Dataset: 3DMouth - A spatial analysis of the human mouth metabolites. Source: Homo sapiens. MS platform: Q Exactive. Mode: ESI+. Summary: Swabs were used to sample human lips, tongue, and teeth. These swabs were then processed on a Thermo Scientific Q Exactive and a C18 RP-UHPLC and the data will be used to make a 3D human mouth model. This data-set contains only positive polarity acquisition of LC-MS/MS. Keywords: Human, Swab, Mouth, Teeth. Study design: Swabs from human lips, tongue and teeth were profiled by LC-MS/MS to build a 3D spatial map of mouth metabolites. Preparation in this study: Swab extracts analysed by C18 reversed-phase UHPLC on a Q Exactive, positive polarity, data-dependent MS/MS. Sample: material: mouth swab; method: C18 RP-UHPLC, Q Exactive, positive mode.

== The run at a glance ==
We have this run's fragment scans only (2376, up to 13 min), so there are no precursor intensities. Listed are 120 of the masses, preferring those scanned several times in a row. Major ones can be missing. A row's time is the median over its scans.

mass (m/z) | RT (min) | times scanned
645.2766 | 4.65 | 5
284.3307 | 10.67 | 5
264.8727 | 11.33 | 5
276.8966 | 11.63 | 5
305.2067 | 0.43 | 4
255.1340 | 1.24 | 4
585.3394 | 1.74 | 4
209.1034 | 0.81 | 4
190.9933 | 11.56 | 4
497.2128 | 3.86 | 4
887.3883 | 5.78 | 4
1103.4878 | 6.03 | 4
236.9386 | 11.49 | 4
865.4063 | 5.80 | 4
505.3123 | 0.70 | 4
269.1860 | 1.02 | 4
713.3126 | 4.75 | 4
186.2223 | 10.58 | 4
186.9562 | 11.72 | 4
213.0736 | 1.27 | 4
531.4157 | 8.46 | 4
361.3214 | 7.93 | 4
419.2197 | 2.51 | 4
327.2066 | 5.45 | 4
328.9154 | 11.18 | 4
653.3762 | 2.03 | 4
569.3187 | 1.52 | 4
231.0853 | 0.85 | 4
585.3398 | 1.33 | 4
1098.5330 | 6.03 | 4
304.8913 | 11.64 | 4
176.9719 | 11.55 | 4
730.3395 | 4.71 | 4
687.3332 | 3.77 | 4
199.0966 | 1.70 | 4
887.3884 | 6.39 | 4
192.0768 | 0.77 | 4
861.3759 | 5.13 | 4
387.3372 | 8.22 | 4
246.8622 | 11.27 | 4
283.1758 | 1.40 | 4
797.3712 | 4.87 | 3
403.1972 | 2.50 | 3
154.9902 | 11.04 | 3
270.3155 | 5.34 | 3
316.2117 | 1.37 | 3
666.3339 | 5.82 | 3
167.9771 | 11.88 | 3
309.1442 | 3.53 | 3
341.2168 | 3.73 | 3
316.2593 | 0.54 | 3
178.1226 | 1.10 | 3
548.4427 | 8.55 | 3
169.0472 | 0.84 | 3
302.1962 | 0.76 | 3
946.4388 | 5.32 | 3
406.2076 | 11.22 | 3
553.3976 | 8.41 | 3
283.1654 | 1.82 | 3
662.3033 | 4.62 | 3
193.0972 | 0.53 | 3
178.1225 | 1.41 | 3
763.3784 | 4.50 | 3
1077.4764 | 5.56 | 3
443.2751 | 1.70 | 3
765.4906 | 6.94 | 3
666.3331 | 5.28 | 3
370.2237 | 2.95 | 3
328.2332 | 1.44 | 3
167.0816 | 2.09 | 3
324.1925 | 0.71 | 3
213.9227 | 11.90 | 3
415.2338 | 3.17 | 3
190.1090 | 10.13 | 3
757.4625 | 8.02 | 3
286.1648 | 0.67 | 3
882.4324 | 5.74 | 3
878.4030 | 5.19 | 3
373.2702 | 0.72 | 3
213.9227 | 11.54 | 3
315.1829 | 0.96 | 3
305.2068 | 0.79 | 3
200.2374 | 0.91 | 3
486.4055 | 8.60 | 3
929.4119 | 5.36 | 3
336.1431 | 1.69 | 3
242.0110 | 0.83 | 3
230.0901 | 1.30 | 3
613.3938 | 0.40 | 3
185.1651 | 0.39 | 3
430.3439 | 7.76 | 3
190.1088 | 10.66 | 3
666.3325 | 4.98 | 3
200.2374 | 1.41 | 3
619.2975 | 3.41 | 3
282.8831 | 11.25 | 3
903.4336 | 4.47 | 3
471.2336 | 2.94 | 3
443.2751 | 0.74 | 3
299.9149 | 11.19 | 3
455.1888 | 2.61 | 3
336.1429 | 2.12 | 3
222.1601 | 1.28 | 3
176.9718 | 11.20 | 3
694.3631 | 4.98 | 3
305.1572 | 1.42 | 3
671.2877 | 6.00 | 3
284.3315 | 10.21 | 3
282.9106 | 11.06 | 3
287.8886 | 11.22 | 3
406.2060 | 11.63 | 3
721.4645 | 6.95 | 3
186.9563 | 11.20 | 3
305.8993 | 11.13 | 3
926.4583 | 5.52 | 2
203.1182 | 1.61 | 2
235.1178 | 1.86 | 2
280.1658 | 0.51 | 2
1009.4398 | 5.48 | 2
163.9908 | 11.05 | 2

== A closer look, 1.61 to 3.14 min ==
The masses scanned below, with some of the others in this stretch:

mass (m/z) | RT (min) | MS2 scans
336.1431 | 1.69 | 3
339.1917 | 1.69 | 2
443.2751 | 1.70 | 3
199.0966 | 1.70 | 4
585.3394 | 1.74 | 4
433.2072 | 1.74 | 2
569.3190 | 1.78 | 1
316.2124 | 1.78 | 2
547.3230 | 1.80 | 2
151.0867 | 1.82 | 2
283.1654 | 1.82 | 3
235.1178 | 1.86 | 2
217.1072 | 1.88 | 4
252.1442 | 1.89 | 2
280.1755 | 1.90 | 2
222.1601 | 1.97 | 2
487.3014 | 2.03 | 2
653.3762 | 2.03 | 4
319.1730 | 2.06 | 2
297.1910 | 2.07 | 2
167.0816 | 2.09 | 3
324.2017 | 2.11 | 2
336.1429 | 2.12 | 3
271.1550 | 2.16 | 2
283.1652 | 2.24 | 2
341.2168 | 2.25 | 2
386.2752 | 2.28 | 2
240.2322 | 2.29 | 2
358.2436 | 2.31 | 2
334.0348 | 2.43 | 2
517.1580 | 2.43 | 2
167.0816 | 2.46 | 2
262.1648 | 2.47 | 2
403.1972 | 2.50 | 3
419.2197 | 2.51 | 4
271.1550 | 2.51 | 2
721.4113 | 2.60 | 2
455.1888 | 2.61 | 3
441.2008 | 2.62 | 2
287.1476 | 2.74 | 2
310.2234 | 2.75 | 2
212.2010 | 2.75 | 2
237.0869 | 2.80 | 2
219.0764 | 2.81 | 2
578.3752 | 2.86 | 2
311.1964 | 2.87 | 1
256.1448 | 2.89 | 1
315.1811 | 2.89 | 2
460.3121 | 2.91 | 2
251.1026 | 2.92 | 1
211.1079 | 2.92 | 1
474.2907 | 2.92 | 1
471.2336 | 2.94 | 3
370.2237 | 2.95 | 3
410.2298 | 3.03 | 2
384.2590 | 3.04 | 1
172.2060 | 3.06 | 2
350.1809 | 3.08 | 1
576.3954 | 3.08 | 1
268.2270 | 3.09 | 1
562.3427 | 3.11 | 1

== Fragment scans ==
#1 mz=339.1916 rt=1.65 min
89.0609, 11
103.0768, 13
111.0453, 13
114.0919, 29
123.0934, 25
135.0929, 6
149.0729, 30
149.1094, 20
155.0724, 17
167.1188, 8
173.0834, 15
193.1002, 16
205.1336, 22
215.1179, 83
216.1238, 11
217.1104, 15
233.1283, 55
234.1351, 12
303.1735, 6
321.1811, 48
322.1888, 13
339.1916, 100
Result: C17H27N2O5+; most likely C17H26N2O5 as [M+H]+. No structure assigned. This scan alone may not settle the call.
Peak assignments:
  103.0768 = C5H11O2+
  111.0453 = C6H7O2+
  114.0919 = C6H12NO+
  123.0934 = C7H11N2+
  135.0929 = C8H11N2+
  149.0729 = C8H9N2O+
  149.1094 = C9H13N2+
  167.1188 = C9H15N2O+
  193.1002 = C15H13+
  205.1336 = C12H17N2O+
  233.1283 = C13H17N2O2+
  234.1351 = C10H20NO5+
  303.1735 = C17H23N2O3+
  321.1811 = C17H25N2O4+
  339.1916 = C17H27N2O5+ precursor

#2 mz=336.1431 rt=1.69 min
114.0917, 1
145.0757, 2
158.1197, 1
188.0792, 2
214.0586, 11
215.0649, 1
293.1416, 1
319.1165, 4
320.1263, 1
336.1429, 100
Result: C16H19N5NaO2+; most likely C16H19N5O2 as [M+Na]+. No structure assigned.
Peak assignments:
  114.0917 = C6H12NO+
  158.1197 = C8H16NO2+
  188.0792 = C8H11N3NaO+
  214.0586 = C9H9N3NaO2+
  293.1416 = C15H18N4NaO+
  319.1165 = C16H16N4NaO2+
  336.1429 = C16H19N5NaO2+ precursor

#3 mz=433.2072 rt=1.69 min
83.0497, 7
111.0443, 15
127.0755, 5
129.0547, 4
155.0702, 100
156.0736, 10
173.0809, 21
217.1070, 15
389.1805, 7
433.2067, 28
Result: [M+H]+ of C20H32O10; best candidate, uncertain: 1,4,7,14,17,20-hexaoxacyclohexacosane-8,13,21,26-tetrone, O=C1CCCCC(=O)OCCOCCOC(=O)CCCCC(=O)OCCOCCO1.
Candidates for C20H32O10 [M+H]+, with the chance of each:
  1,4,7,14,17,20-hexaoxacyclohexacosane-8,13,21,26-tetrone, O=C1CCCCC(=O)OCCOCCOC(=O)CCCCC(=O)OCCOCCO1: 0.67
  something else: 0.33
Peak assignments:
  83.0497 = C5H7O+
  111.0443 = C6H7O2+
  127.0755 = C7H11O2+
  129.0547 = C6H9O3+
  217.1070 = C10H17O5+
  389.1805 = C18H29O9+
  433.2067 = C20H33O10+ precursor

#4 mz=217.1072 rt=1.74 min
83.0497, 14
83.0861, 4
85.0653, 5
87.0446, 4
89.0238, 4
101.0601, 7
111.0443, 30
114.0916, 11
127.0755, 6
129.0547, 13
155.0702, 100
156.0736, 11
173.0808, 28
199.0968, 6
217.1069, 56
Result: [M+H]+ of C10H16O5; best candidate, uncertain: Lactone G (AA-DEG), O=C1CCCCC(=O)OCCOCCO1.
Candidates for C10H16O5 [M+H]+, with the chance of each:
  Lactone G (AA-DEG), O=C1CCCCC(=O)OCCOCCO1: 0.62
  something else: 0.38
Peak assignments:
  83.0497 = C5H7O+
  83.0861 = C6H11+
  85.0653 = C5H9O+
  87.0446 = C4H7O2+
  89.0238 = C3H5O3+
  101.0601 = C5H9O2+
  111.0443 = C6H7O2+
  127.0755 = C7H11O2+
  129.0547 = C6H9O3+
  199.0968 = C10H15O4+
  217.1069 = C10H17O5+ precursor

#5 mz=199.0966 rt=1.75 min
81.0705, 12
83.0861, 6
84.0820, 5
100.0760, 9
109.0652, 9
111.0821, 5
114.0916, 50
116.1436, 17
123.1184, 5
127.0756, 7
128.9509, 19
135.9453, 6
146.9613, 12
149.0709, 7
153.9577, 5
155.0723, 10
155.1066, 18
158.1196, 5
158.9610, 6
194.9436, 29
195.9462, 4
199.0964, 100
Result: Ion formula C10H15O4+; adduct and structure open. This scan alone may not settle the call.

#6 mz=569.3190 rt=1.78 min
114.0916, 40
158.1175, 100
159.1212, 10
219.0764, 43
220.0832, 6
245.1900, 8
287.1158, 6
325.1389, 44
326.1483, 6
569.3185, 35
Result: Tentative composition C27H45N4O9+.
Peak assignments:
  114.0916 = C6H12NO+
  158.1175 = C8H16NO2+
  219.0764 = C11H11N2O3+
  220.0832 = C8H14NO6+
  245.1900 = C17H25O+
  569.3185 = C27H45N4O9+ precursor

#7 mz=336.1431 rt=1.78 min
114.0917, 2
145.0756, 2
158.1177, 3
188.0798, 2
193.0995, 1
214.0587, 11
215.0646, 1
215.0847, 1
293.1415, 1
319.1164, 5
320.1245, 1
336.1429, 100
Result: C16H19N5NaO2+; most likely C16H19N5O2 as [M+Na]+. No structure assigned.
Peak assignments:
  114.0917 = C6H12NO+
  158.1177 = C8H16NO2+
  188.0798 = C8H11N3NaO+
  214.0587 = C9H9N3NaO2+
  293.1415 = C15H18N4NaO+
  319.1164 = C16H16N4NaO2+
  336.1429 = C16H19N5NaO2+ precursor

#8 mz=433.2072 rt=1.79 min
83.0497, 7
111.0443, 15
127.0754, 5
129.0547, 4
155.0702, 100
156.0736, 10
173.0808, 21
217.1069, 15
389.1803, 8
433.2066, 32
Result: [M+H]+ of C20H32O10; best candidate, uncertain: 1,4,7,14,17,20-hexaoxacyclohexacosane-8,13,21,26-tetrone, O=C1CCCCC(=O)OCCOCCOC(=O)CCCCC(=O)OCCOCCO1.
Candidates for C20H32O10 [M+H]+, with the chance of each:
  1,4,7,14,17,20-hexaoxacyclohexacosane-8,13,21,26-tetrone, O=C1CCCCC(=O)OCCOCCOC(=O)CCCCC(=O)OCCOCCO1: 0.67
  something else: 0.33
Peak assignments:
  83.0497 = C5H7O+
  111.0443 = C6H7O2+
  127.0754 = C7H11O2+
  129.0547 = C6H9O3+
  217.1069 = C10H17O5+
  389.1803 = C18H29O9+
  433.2066 = C20H33O10+ precursor

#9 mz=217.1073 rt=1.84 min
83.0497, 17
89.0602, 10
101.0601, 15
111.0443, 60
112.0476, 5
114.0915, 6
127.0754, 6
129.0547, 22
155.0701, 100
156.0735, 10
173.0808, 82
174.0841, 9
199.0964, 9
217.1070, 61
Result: [M+H]+ of C10H16O5; best candidate, uncertain: Lactone G (AA-DEG), O=C1CCCCC(=O)OCCOCCO1.
Candidates for C10H16O5 [M+H]+, with the chance of each:
  Lactone G (AA-DEG), O=C1CCCCC(=O)OCCOCCO1: 0.63
  something else: 0.37
Peak assignments:
  83.0497 = C5H7O+
  89.0602 = C4H9O2+
  101.0601 = C5H9O2+
  111.0443 = C6H7O2+
  127.0754 = C7H11O2+
  129.0547 = C6H9O3+
  199.0964 = C10H15O4+
  217.1070 = C10H17O5+ precursor

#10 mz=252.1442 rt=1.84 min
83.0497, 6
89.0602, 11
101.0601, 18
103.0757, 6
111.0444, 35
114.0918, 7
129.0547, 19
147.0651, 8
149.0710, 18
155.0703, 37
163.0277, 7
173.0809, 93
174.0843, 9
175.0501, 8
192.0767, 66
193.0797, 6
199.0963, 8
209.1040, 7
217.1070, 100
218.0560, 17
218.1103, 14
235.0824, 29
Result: Tentatively 6-[2-(2-hydroxyethoxy)ethoxy]-6-oxohexanoic acid, O=C(O)CCCCC(=O)OCCOCCO or a related isomer (C10H18O6, [M+NH4]+).
Candidates for C10H18O6 [M+NH4]+, with the chance of each:
  6-[2-(2-hydroxyethoxy)ethoxy]-6-oxohexanoic acid, O=C(O)CCCCC(=O)OCCOCCO: 0.41
  bis(2-hydroxyethyl) hexanedioate, O=C(CCCCC(=O)OCCO)OCCO: 0.22
  bis(2-hydroxyethyl) 3-methylpentanedioate, CC(CC(=O)OCCO)CC(=O)OCCO: 0.04
  something else: 0.33
Peak assignments:
  83.0497 = C5H7O+
  89.0602 = C4H9O2+
  101.0601 = C5H9O2+
  103.0757 = C5H11O2+
  111.0444 = C6H7O2+
  129.0547 = C6H9O3+
  147.0651 = C6H11O4+
  199.0963 = C10H15O4+
  209.1040 = C8H17O6+
  217.1070 = C10H17O5+

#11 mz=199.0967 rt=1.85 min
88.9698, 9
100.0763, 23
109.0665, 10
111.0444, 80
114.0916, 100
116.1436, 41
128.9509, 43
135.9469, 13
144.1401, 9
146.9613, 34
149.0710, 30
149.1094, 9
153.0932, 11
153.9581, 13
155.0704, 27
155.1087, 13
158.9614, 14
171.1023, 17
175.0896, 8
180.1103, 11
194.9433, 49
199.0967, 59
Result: Ion formula C10H15O4+; adduct and structure open. This scan alone may not settle the call. Some main peaks are unassigned, so the spectrum may be mixed.

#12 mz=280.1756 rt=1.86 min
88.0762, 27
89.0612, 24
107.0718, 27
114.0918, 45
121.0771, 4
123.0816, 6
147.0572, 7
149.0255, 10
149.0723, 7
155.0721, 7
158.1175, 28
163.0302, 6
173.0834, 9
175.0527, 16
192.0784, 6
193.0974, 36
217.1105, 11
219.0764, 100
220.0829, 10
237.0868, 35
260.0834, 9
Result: Tentative composition C12H26NO6+. This scan alone may not settle the call.
Peak assignments:
  89.0612 = C4H9O2+
  107.0718 = C4H11O3+
  123.0816 = C8H11O+
  158.1175 = C8H16NO2+

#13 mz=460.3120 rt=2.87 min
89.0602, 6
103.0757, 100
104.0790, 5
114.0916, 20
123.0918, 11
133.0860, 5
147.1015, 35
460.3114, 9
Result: Ion formula C20H46NO10+; adduct and structure open.
Peak assignments:
  89.0602 = C4H9O2+
  103.0757 = C5H11O2+
  133.0860 = C6H13O3+
  147.1015 = C7H15O3+
  460.3114 = C20H46NO10+ precursor

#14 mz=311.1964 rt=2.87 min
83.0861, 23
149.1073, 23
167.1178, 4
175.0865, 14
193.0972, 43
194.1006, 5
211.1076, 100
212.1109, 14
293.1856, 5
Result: C16H27N2O4+; most likely C16H26N2O4 as [M+H]+. No structure assigned.
Peak assignments:
  83.0861 = C6H11+
  149.1073 = C9H13N2+
  167.1178 = C9H15N2O+
  193.0972 = C10H13N2O2+
  211.1076 = C10H15N2O3+
  293.1856 = C16H25N2O3+

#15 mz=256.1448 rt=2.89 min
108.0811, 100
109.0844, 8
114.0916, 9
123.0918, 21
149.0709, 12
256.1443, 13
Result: C15H18N3O+; most likely C15H17N3O as [M+H]+. No structure assigned.
Peak assignments:
  108.0811 = C7H10N+
  114.0916 = C6H12NO+
  123.0918 = C7H11N2+
  149.0709 = C8H9N2O+
  256.1443 = C15H18N3O+ precursor

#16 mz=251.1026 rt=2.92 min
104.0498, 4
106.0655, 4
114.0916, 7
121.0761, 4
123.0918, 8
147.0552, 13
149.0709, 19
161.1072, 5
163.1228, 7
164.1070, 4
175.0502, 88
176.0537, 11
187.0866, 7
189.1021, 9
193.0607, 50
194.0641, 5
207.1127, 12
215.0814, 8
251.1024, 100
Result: C12H15N2O4+; most likely C12H14N2O4 as [M+H]+. No structure assigned.
Peak assignments:
  104.0498 = C7H6N+
  106.0655 = C7H8N+
  114.0916 = C6H12NO+
  121.0761 = C7H9N2+
  123.0918 = C7H11N2+
  147.0552 = C8H7N2O+
  149.0709 = C8H9N2O+
  161.1072 = C10H13N2+
  163.1228 = C10H15N2+
  164.1070 = C10H14NO+
  175.0502 = C9H7N2O2+
  187.0866 = C11H11N2O+
  189.1021 = C11H13N2O+
  193.0607 = C9H9N2O3+
  207.1127 = C11H15N2O2+
  215.0814 = C12H11N2O2+
  251.1024 = C12H15N2O4+ precursor

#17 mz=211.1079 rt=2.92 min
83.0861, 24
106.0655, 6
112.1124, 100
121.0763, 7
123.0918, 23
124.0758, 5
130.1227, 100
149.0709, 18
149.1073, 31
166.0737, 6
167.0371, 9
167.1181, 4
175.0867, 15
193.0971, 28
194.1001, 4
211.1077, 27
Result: C10H15N2O3+; most likely C10H14N2O3 as [M+H]+. No structure assigned.
Peak assignments:
  83.0861 = C6H11+
  106.0655 = C7H8N+
  112.1124 = C7H14N+
  121.0763 = C7H9N2+
  123.0918 = C7H11N2+
  124.0758 = C7H10NO+
  149.0709 = C8H9N2O+
  149.1073 = C9H13N2+
  167.1181 = C9H15N2O+
  175.0867 = C10H11N2O+
  193.0971 = C10H13N2O2+
  211.1077 = C10H15N2O3+ precursor

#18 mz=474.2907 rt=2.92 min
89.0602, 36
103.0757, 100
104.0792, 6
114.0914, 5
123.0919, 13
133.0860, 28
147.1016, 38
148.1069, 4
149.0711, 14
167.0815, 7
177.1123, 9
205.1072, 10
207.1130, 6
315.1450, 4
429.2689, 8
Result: C20H44NO11+; most likely C20H40O11 as [M+NH4]+. No structure assigned.
Candidates for C20H40O11 [M+NH4]+, with the chance of each:
  COCCOCCOCCOCCOCCOCCOCCOCCOCCOC=O: 0.38
  COCCOCCOCCOCCOCCOCCOCCOCCOCCC(=O)O: 0.30
  something else: 0.32
Peak assignments:
  89.0602 = C4H9O2+
  103.0757 = C5H11O2+
  133.0860 = C6H13O3+
  147.1016 = C7H15O3+
  177.1123 = C8H17O4+
  205.1072 = C9H17O5+
  429.2689 = C19H41O10+

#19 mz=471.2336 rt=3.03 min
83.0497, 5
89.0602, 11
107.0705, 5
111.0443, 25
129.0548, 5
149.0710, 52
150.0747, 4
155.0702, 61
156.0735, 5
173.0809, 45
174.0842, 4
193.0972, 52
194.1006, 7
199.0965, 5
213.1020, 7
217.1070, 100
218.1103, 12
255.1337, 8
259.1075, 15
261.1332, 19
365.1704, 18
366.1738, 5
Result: C22H35N2O9+; most likely C22H34N2O9 as [M+H]+. No structure assigned.
Peak assignments:
  83.0497 = C5H7O+
  89.0602 = C4H9O2+
  107.0705 = C4H11O3+
  111.0443 = C6H7O2+
  129.0548 = C6H9O3+
  149.0710 = C8H9N2O+
  193.0972 = C10H13N2O2+
  199.0965 = C10H15O4+
  213.1020 = C13H13N2O+
  217.1070 = C10H17O5+
  255.1337 = C12H19N2O4+
  259.1075 = C14H15N2O3+
  261.1332 = C12H21O6+
  365.1704 = C18H25N2O6+

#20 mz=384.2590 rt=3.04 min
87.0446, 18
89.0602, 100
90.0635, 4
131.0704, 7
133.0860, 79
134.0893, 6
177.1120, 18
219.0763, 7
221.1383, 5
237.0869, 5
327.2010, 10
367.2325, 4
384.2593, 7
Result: C17H38NO8+; most likely C17H34O8 as [M+NH4]+. No structure assigned.
Candidates for C17H34O8 [M+NH4]+, with the chance of each:
  C=C(C)OCCOCCOCCOCCOCCOCCOCCO: 0.20
  CC1(C)OCCOCCOCCOCCOCCOCCOCCO1 (in silico): 0.15
  something else: 0.65
Peak assignments:
  87.0446 = C4H7O2+
  89.0602 = C4H9O2+
  131.0704 = C6H11O3+
  133.0860 = C6H13O3+
  177.1120 = C8H17O4+
  221.1383 = C10H21O5+
  327.2010 = C14H31O8+
  367.2325 = C17H35O8+
  384.2593 = C17H38NO8+ precursor

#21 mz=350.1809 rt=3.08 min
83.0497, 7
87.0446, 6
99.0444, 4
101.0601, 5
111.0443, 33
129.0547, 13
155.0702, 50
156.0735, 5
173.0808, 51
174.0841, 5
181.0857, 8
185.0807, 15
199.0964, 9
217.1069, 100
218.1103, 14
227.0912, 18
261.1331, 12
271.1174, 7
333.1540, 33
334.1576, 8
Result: C15H28NO8+; most likely C15H24O8 as [M+NH4]+. No structure assigned.
Peak assignments:
  83.0497 = C5H7O+
  87.0446 = C4H7O2+
  99.0444 = C5H7O2+
  101.0601 = C5H9O2+
  111.0443 = C6H7O2+
  129.0547 = C6H9O3+
  181.0857 = C10H13O3+
  185.0807 = C9H13O4+
  199.0964 = C10H15O4+
  217.1069 = C10H17O5+
  261.1331 = C12H21O6+
  271.1174 = C13H19O6+
  333.1540 = C15H25O8+

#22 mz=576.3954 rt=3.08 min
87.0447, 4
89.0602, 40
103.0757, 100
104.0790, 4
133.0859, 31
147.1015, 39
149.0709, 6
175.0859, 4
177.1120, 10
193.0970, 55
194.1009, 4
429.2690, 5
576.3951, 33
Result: Ion formula C26H58NO12+; adduct and structure open. Class: Organooxygen compounds.
Peak assignments:
  87.0447 = C4H7O2+
  89.0602 = C4H9O2+
  103.0757 = C5H11O2+
  133.0859 = C6H13O3+
  147.1015 = C7H15O3+
  177.1120 = C8H17O4+
  429.2690 = C19H41O10+
  576.3951 = C26H58NO12+ precursor

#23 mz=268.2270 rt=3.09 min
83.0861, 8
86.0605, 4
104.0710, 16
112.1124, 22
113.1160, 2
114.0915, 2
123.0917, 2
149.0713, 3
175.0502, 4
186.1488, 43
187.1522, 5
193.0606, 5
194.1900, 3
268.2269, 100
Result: Ion formula C16H30NO2+; adduct and structure open.
Peak assignments:
  83.0861 = C6H11+
  86.0605 = C4H8NO+
  104.0710 = C4H10NO2+
  112.1124 = C7H14N+
  114.0915 = C6H12NO+
  186.1488 = C10H20NO2+
  194.1900 = C13H24N+
  268.2269 = C16H30NO2+ precursor

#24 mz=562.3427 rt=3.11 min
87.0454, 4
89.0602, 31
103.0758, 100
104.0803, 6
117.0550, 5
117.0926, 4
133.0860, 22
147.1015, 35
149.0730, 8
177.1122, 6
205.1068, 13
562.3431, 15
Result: C24H52NO13+; most likely C24H48O13 as [M+NH4]+. No structure assigned.
Candidates for C24H48O13 [M+NH4]+, with the chance of each:
  COCCOCCOCCOCCOCCOCCOCCOCCOCCOCCOCCC(=O)O: 0.16
  COCCOCCOCCOCCOCCOCCOCCOCCOCCOCCOCC(=O)OC: 0.15
  COCCOCCOCCOCCOCCOCCOCCOCCOCCOCCOCCOC=O (in silico): 0.13
  something else: 0.56
Peak assignments:
  87.0454 = C4H7O2+
  89.0602 = C4H9O2+
  103.0758 = C5H11O2+
  117.0550 = C5H9O3+
  117.0926 = C6H13O2+
  133.0860 = C6H13O3+
  147.1015 = C7H15O3+
  177.1122 = C8H17O4+
  205.1068 = C9H17O5+
  562.3431 = C24H52NO13+ precursor

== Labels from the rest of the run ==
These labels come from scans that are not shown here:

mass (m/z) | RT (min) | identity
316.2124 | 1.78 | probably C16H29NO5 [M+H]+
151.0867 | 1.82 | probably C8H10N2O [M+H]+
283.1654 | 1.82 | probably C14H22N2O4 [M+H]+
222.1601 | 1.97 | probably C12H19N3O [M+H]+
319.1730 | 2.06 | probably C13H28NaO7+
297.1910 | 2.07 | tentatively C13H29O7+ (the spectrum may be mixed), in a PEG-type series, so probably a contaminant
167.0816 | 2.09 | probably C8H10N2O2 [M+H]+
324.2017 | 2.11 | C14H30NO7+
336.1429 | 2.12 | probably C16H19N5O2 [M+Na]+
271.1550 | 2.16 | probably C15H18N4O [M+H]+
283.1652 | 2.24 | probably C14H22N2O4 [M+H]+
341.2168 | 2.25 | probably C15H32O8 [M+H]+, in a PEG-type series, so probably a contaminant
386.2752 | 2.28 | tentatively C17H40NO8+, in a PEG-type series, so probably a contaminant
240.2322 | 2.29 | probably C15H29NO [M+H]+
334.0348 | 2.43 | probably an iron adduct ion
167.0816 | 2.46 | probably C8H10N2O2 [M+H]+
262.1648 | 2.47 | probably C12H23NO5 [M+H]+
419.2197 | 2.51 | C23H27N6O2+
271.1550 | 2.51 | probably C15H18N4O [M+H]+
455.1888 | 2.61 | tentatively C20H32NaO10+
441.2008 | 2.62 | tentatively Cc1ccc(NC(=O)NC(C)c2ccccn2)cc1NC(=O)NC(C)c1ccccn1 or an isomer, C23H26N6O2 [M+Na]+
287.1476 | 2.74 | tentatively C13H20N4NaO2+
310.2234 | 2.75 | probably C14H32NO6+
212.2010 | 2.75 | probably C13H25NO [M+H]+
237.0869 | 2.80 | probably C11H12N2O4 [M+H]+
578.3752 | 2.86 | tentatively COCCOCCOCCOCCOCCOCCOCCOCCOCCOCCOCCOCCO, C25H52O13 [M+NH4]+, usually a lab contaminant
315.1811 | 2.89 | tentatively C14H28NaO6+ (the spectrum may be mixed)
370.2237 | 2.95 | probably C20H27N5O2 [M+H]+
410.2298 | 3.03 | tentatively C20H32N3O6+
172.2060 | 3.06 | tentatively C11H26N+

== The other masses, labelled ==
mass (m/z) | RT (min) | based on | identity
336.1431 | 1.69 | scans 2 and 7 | probably C16H19N5O2 [M+Na]+
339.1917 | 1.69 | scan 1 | probably C17H26N2O5 [M+H]+
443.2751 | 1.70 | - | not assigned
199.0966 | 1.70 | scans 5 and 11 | probably C10H15O4+
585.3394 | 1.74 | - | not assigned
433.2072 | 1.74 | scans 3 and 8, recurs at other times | tentatively 1,4,7,14,17,20-hexaoxacyclohexacosane-8,13,21,26-tetrone, C20H32O10 [M+H]+, usually a lab contaminant (perhaps background, or a peak's tail)
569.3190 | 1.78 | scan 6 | tentatively C27H45N4O9+
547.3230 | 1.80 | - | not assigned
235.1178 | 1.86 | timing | probably [M+H]+ of the molecule that gives 252.1442 (C10H18O6), usually a lab contaminant
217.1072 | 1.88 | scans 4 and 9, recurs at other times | tentatively Lactone G (AA-DEG), C10H16O5 [M+H]+, usually a lab contaminant (perhaps background, or a peak's tail)
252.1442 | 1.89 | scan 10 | tentatively 6-[2-(2-hydroxyethoxy)ethoxy]-6-oxohexanoic acid or an isomer, C10H18O6 [M+NH4]+, usually a lab contaminant
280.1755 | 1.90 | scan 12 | tentatively C12H26NO6+
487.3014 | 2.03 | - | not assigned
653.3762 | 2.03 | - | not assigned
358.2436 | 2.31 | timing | probably [M+NH4]+ of the molecule that gives 341.2168 (C15H32O8), in a PEG-type series, so probably a contaminant
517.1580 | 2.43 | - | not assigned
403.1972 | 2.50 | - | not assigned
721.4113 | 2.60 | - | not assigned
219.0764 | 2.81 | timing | probably [M+H-H2O]+ of the molecule that gives 237.0869 (C11H12N2O4)
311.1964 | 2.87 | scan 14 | probably C16H26N2O4 [M+H]+
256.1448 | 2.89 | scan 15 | probably C15H17N3O [M+H]+
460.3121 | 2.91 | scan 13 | C20H46NO10+
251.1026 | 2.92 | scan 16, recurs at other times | probably C12H14N2O4 [M+H]+ (perhaps background, or a peak's tail)
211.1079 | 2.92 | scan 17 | probably C10H14N2O3 [M+H]+
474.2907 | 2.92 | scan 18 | probably C20H40O11 [M+NH4]+
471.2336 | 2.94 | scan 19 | probably C22H34N2O9 [M+H]+
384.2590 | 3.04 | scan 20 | probably C17H34O8 [M+NH4]+
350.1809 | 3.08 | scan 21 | probably C15H24O8 [M+NH4]+
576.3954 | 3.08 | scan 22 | C26H58NO12+, in a PEG-type series, so probably a contaminant
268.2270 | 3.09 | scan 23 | C16H30NO2+
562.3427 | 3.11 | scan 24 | probably C24H48O13 [M+NH4]+

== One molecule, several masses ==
- At 1.89 min, 2 masses probably come from one molecule, tentatively 6-[2-(2-hydroxyethoxy)ethoxy]-6-oxohexanoic acid or an isomer (C10H18O6), usually a lab contaminant: 252.1442 [M+NH4]+ and 235.1178 [M+H]+.
- At 2.25 min, 2 masses probably come from one molecule, C15H32O8, in a PEG-type series, so probably a contaminant: 341.2168 [M+H]+ and 358.2436 [M+NH4]+.
- At 2.80 min, 2 masses probably come from one molecule, C11H12N2O4: 237.0869 [M+H]+ and 219.0764 [M+H-H2O]+.